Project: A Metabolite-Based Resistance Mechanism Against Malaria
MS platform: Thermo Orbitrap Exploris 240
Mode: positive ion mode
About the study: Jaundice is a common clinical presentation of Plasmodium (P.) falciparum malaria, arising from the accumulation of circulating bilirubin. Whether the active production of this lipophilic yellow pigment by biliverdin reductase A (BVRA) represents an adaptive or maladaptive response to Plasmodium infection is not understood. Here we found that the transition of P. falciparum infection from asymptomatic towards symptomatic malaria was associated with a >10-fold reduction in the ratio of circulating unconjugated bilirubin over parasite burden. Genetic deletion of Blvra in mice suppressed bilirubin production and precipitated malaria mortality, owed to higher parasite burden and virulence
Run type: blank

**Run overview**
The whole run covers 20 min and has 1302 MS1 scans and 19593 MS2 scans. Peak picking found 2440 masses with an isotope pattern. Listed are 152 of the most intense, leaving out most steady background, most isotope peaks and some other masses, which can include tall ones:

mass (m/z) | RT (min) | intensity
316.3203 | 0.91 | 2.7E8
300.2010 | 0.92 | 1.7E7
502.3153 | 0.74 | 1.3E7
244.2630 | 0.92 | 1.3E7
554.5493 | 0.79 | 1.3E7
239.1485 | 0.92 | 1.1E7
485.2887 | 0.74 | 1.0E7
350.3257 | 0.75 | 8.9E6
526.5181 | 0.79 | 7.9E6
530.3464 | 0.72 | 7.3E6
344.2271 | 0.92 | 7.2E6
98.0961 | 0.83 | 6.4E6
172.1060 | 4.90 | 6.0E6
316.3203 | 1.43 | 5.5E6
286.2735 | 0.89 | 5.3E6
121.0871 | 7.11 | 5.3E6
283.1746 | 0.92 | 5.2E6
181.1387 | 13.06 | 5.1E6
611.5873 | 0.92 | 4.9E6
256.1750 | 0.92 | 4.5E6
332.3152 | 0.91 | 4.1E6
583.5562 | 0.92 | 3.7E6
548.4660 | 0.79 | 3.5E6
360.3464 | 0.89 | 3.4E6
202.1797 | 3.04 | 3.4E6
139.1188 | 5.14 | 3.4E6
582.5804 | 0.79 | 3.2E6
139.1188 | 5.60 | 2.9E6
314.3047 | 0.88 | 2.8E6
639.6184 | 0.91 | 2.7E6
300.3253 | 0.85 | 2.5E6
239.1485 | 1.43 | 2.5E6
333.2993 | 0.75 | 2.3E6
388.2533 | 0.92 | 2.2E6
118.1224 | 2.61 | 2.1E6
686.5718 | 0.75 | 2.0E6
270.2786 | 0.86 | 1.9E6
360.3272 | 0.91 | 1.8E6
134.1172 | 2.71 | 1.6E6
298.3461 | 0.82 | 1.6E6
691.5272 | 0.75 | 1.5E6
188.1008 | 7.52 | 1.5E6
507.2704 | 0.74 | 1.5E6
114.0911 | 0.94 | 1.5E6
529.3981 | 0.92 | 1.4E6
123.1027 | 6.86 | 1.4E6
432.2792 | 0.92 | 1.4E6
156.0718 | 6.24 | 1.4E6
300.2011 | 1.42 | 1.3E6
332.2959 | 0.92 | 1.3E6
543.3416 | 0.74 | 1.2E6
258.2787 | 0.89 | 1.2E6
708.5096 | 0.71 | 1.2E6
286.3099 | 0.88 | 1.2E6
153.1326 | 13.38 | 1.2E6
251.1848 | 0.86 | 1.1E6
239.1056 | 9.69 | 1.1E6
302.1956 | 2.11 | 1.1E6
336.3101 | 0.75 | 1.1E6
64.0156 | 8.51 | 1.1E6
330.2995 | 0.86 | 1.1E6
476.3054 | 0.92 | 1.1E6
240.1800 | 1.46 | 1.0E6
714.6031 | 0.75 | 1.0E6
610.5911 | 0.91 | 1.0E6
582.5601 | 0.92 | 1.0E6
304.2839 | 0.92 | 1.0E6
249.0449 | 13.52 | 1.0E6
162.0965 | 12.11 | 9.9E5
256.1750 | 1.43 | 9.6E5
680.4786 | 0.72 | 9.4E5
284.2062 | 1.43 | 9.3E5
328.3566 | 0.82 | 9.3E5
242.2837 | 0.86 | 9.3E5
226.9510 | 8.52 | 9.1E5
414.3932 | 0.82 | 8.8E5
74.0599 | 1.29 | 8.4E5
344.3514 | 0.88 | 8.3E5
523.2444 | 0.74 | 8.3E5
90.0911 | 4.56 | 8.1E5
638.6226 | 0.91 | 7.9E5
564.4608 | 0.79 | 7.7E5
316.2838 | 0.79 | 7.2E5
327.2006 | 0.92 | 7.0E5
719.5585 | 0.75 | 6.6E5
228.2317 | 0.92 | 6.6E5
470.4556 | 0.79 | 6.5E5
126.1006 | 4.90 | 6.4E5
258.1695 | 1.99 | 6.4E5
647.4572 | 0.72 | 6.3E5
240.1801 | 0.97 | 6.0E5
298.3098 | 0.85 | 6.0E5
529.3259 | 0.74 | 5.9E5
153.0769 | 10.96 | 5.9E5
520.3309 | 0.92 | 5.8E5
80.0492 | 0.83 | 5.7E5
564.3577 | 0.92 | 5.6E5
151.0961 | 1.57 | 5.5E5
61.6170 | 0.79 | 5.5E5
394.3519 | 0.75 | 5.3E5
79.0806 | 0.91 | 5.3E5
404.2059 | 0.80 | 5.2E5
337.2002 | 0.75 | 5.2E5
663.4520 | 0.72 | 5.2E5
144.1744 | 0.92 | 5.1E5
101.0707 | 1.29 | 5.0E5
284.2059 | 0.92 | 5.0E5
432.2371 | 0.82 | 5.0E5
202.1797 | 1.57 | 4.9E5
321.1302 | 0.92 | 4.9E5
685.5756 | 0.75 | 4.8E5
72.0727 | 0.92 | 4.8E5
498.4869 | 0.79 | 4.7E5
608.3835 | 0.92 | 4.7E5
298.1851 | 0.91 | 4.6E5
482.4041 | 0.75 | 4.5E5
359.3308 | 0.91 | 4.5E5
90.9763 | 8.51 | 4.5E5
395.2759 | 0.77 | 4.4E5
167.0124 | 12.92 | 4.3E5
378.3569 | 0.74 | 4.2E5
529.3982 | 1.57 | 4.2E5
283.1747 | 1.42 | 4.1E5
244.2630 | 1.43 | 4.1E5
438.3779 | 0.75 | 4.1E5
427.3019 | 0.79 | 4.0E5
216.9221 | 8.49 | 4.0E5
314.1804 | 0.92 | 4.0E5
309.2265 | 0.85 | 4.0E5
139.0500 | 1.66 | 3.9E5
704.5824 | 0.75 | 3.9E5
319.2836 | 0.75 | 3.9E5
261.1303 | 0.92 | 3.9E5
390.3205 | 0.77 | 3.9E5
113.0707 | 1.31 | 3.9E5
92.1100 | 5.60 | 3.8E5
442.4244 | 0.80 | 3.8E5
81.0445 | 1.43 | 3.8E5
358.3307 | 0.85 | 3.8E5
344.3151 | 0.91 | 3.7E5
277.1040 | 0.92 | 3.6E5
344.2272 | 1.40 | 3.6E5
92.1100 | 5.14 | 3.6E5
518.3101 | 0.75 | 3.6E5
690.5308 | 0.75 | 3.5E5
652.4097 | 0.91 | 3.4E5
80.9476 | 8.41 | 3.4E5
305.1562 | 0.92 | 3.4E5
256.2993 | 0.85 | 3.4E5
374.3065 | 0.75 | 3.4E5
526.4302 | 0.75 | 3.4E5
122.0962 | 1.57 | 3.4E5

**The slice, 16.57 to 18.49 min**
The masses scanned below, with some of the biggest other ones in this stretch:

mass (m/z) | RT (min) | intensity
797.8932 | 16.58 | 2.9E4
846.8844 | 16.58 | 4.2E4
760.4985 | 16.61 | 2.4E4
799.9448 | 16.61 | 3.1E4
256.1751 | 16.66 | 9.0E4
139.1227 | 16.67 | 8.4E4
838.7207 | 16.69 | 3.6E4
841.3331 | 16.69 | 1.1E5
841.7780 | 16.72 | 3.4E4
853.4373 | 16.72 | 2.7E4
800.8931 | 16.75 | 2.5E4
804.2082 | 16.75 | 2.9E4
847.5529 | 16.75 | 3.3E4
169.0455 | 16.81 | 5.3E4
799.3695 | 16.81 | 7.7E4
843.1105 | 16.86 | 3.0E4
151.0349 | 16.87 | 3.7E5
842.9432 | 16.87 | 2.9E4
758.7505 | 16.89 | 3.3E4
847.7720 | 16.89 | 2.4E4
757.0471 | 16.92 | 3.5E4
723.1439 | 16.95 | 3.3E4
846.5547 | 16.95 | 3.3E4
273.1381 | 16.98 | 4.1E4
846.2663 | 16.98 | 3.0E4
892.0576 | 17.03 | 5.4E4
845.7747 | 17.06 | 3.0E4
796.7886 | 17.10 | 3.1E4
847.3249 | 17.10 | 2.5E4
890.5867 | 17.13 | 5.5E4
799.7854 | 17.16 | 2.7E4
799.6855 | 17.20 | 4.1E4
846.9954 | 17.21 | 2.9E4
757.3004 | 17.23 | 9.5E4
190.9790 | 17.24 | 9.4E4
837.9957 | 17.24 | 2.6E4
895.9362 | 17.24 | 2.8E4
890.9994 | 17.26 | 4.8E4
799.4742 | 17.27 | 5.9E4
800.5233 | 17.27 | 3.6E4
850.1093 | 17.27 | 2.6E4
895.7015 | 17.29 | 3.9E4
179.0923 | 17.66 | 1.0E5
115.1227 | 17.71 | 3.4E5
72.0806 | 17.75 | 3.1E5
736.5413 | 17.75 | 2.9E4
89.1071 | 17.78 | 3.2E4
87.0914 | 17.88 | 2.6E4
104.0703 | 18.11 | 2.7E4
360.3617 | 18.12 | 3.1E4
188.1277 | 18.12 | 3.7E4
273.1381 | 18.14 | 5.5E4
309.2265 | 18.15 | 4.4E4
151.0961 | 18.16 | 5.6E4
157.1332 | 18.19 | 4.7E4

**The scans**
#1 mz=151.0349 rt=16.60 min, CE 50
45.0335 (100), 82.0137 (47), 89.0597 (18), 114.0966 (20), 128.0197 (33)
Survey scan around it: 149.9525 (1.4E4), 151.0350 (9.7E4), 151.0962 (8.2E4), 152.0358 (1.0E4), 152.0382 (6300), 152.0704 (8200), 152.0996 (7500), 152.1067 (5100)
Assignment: Not annotated.

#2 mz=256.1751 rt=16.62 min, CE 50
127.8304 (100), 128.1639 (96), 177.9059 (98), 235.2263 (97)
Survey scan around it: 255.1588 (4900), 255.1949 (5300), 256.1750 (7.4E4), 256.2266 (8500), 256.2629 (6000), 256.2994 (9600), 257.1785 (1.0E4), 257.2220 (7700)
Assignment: Ion formula C10H26NO6+; adduct and structure open. Another ion of the same compound would help confirm this. Much of the strong signal is not assigned to this ion.

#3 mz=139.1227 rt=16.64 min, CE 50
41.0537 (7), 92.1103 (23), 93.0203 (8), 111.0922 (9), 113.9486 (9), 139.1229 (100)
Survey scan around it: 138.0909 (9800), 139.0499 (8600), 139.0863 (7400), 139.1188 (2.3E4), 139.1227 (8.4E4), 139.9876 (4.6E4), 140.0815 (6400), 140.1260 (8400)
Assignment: Ion formula C8H15N2+; adduct and structure open. This scan alone may not settle the call.

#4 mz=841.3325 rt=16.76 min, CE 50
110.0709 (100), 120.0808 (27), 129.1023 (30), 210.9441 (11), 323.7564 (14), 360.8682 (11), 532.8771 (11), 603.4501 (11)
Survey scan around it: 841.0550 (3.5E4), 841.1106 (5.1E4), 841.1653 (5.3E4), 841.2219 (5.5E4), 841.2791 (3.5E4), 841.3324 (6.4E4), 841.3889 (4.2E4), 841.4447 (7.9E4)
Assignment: Not annotated. The spectrum may be mixed.

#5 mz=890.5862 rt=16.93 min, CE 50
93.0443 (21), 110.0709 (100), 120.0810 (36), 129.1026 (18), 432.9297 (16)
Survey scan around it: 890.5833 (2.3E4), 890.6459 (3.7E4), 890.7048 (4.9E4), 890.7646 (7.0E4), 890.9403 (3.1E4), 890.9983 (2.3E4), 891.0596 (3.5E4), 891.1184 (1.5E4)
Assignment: Unassigned. The spectrum may be mixed.

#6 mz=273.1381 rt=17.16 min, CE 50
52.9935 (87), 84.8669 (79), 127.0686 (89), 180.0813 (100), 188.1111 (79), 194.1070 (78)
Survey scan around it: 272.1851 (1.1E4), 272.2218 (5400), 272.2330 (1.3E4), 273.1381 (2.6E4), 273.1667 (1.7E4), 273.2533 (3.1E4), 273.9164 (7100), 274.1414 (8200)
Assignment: Ion formula C19H17N2+; adduct and structure open. This scan alone may not settle the call. Much of the strong signal is not assigned to this ion. The spectrum may be mixed.

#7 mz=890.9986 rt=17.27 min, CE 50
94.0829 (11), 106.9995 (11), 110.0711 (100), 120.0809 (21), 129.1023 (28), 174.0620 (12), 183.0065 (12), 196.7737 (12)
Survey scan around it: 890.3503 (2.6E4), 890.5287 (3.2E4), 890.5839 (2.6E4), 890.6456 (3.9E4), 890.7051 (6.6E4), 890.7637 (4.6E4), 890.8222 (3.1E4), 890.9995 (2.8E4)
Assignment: No confident match or formula. The spectrum may be mixed.

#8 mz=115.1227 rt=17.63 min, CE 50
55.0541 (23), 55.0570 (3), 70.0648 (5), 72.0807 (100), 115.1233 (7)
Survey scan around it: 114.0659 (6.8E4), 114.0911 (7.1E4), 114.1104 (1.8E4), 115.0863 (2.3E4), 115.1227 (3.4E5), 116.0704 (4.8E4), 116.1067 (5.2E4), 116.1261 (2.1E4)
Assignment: C6H15N2+; most likely C6H14N2 as [M+H]+. No structure assigned.
Structure candidates for C6H14N2 [M+H]+, most likely first:
- 2,4,5-trimethylimidazolidine, CC1NC(C)C(C)N1 5%
- 2-methyl-1,3-diazepane, CC1NCCCCN1 4%
- N'-ethenylbutane-1,4-diamine, C=CNCCCCN 4%
- 2-(aziridin-1-yl)-2-methylpropan-1-amine, CC(C)(CN)N1CC1 3%
- something else 84%
Peaks:
- 55.0541 C4H7+ (loss of C2H8N2)
- 70.0648 C4H8N+ (loss of C2H7N)
- 72.0807 C4H10N+ (loss of C2H5N)
- 115.1233 C6H15N2+ precursor

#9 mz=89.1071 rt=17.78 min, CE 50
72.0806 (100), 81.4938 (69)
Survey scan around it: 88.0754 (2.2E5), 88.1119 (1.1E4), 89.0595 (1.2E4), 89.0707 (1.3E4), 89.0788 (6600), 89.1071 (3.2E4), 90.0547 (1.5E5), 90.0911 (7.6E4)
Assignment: C4H13N2+; most likely C4H12N2 as [M+H]+. No structure assigned. Likely class: Organonitrogen compounds. This scan alone may not settle the call. The spectrum may be mixed.
Structure candidates for C4H12N2 [M+H]+, most likely first:
- Putrescine, NCCCCN 33%
- 1,1-Dimethylethylenediamine, CN(C)CCN 3%
- something else 64%
Peaks:
- 72.0806 C4H10N+ (loss of NH3)

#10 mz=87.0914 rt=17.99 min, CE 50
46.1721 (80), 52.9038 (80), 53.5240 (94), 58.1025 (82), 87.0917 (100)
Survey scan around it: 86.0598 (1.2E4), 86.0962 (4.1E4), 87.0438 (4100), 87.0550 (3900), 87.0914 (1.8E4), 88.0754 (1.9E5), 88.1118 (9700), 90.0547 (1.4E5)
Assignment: Ion formula C4H11N2+; adduct and structure open. This scan alone may not settle the call. Much of the strong signal is not assigned to this ion.

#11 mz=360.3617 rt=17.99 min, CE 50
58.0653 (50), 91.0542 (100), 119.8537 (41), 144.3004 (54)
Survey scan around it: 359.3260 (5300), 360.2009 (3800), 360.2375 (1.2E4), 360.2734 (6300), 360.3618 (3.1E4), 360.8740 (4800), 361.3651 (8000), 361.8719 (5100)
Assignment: Tentatively Cetalkonium, CCCCCCCCCCCCCCCC[N+](C)(C)Cc1ccccc1 or a related isomer (C25H46N, [M]+).
Structure candidates for C25H46N [M]+, most likely first:
- Cetalkonium, CCCCCCCCCCCCCCCC[N+](C)(C)Cc1ccccc1 42%
- something else 58%
Peaks:
- 58.0653 C3H8N+
- 91.0542 C7H7+

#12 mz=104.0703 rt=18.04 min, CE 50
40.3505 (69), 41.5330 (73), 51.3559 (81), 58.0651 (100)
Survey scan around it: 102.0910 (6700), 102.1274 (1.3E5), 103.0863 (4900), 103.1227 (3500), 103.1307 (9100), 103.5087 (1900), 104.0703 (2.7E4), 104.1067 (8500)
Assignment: Ion formula C4H10NO2+; adduct and structure open. This scan alone may not settle the call. Much of the strong signal is not assigned to this ion.

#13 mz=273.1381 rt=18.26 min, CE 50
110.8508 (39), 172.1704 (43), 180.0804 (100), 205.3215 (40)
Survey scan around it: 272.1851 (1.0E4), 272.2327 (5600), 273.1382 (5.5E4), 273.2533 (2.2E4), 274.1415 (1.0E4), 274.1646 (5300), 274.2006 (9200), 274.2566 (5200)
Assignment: Tentative composition C19H17N2+. This scan alone may not settle the call. Much of the strong signal is not assigned to this ion.

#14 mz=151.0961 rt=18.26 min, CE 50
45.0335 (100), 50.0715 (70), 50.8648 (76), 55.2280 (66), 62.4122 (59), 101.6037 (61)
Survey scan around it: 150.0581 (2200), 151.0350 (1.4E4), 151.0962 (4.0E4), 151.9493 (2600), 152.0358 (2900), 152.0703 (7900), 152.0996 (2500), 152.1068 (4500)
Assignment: Ion formula C6H15O4+; adduct and structure open. This scan alone may not settle the call. Much of the strong signal is not assigned to this ion.

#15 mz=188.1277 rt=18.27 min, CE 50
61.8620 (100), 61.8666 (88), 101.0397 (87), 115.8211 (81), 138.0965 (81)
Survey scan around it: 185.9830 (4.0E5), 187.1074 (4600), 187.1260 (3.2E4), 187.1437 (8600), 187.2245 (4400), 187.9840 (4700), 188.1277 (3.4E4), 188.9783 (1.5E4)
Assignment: Ion formula C9H18NO3+; adduct and structure open. This scan alone may not settle the call. Much of the strong signal is not assigned to this ion.

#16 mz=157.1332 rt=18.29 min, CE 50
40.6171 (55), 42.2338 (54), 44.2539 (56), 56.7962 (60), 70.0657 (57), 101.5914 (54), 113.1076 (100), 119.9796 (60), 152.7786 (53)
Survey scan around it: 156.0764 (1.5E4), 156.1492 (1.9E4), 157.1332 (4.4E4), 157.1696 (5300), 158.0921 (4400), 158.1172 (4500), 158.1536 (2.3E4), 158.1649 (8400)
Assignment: C8H17N2O+; most likely C8H16N2O as [M+H]+. No structure assigned. Much of the strong signal is not assigned to this ion.

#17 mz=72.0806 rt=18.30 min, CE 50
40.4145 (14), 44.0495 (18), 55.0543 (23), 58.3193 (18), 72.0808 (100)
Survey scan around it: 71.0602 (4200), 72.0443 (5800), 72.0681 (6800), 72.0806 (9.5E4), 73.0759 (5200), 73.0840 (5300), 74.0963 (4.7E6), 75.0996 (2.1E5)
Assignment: C4H10N+; most likely C4H9N as [M+H]+. No structure assigned.
Structure candidates for C4H9N [M+H]+, most likely first:
- Pyrrolidine, C1CCNC1 18%
- butan-1-imine, CCCC=N 3%
- something else 79%
Peaks:
- 44.0495 C2H6N+ (loss of C2H4)
- 55.0543 C4H7+ (loss of NH3)
- 72.0808 C4H10N+ precursor

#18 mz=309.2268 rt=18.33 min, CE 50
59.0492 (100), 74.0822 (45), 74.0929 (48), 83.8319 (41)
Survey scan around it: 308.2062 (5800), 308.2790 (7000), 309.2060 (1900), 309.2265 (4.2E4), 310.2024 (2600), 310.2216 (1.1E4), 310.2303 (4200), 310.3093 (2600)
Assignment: Tentative composition C15H33O6+. This scan alone may not settle the call. Much of the strong signal is not assigned to this ion.

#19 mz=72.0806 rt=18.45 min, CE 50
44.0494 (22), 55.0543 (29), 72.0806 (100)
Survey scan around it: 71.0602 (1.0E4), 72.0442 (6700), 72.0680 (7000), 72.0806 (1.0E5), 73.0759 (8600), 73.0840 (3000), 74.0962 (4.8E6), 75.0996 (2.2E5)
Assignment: C4H10N+; most likely C4H9N as [M+H]+. No structure assigned.
Structure candidates for C4H9N [M+H]+, most likely first:
- Pyrrolidine, C1CCNC1 18%
- butan-1-imine, CCCC=N 3%
- something else 79%
Peaks:
- 44.0494 C2H6N+ (loss of C2H4)
- 55.0543 C4H7+ (loss of NH3)
- 72.0806 C4H10N+ precursor

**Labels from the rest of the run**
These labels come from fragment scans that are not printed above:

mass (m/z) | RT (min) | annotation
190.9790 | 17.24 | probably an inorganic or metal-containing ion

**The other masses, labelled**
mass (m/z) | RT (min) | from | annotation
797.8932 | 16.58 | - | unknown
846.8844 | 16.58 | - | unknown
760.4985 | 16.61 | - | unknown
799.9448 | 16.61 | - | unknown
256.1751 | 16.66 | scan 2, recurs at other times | probably C10H26NO6+ (the spectrum may be mixed) (perhaps background, or a peak's tail)
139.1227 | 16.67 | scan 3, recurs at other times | probably C8H15N2+ (perhaps background, or a peak's tail)
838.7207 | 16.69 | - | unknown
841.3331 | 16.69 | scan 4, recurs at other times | unknown (perhaps background, or a peak's tail)
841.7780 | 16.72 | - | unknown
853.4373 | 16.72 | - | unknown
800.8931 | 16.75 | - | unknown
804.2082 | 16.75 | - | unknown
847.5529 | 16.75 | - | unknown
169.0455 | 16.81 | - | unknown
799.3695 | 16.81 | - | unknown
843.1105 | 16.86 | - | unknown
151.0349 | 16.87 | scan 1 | unknown
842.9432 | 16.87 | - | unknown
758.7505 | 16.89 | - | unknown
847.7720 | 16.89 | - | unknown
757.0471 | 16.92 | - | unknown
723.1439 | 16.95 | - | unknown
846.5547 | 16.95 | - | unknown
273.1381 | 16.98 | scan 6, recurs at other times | probably C19H17N2+ (the spectrum may be mixed) (perhaps background, or a peak's tail)
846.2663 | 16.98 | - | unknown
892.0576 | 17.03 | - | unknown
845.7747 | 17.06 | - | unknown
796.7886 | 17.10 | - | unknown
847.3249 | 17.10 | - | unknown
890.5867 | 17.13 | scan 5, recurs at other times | unknown (perhaps background, or a peak's tail)
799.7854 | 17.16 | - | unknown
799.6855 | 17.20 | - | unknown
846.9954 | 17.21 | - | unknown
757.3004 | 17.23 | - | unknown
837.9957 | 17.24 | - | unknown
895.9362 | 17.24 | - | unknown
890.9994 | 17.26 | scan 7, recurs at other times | unknown (perhaps background, or a peak's tail)
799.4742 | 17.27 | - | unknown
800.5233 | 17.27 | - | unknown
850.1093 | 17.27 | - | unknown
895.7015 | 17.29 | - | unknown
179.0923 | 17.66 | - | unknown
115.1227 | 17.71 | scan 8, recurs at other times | probably C6H14N2 [M+H]+ (perhaps background, or a peak's tail)
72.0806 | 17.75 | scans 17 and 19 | probably C4H9N [M+H]+
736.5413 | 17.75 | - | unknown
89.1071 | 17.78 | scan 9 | probably C4H12N2 [M+H]+ (the spectrum may be mixed)
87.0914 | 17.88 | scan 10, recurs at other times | probably C4H11N2+ (the spectrum may be mixed) (perhaps background, or a peak's tail)
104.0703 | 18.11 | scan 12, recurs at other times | probably C4H10NO2+ (the spectrum may be mixed) (perhaps background, or a peak's tail)
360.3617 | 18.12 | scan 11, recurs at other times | tentatively Cetalkonium or an isomer, C25H46N [M]+, usually a lab contaminant (perhaps background, or a peak's tail)
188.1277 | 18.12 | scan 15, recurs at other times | probably C9H18NO3+ (the spectrum may be mixed) (perhaps background, or a peak's tail)
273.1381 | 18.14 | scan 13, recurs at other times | tentatively C19H17N2+ (the spectrum may be mixed) (perhaps background, or a peak's tail)
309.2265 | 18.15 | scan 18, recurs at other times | tentatively C15H33O6+ (the spectrum may be mixed) (perhaps background, or a peak's tail)
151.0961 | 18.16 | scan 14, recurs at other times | probably C6H15O4+ (the spectrum may be mixed) (perhaps background, or a peak's tail)
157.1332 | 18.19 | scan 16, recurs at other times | probably C8H16N2O [M+H]+ (the spectrum may be mixed) (perhaps background, or a peak's tail)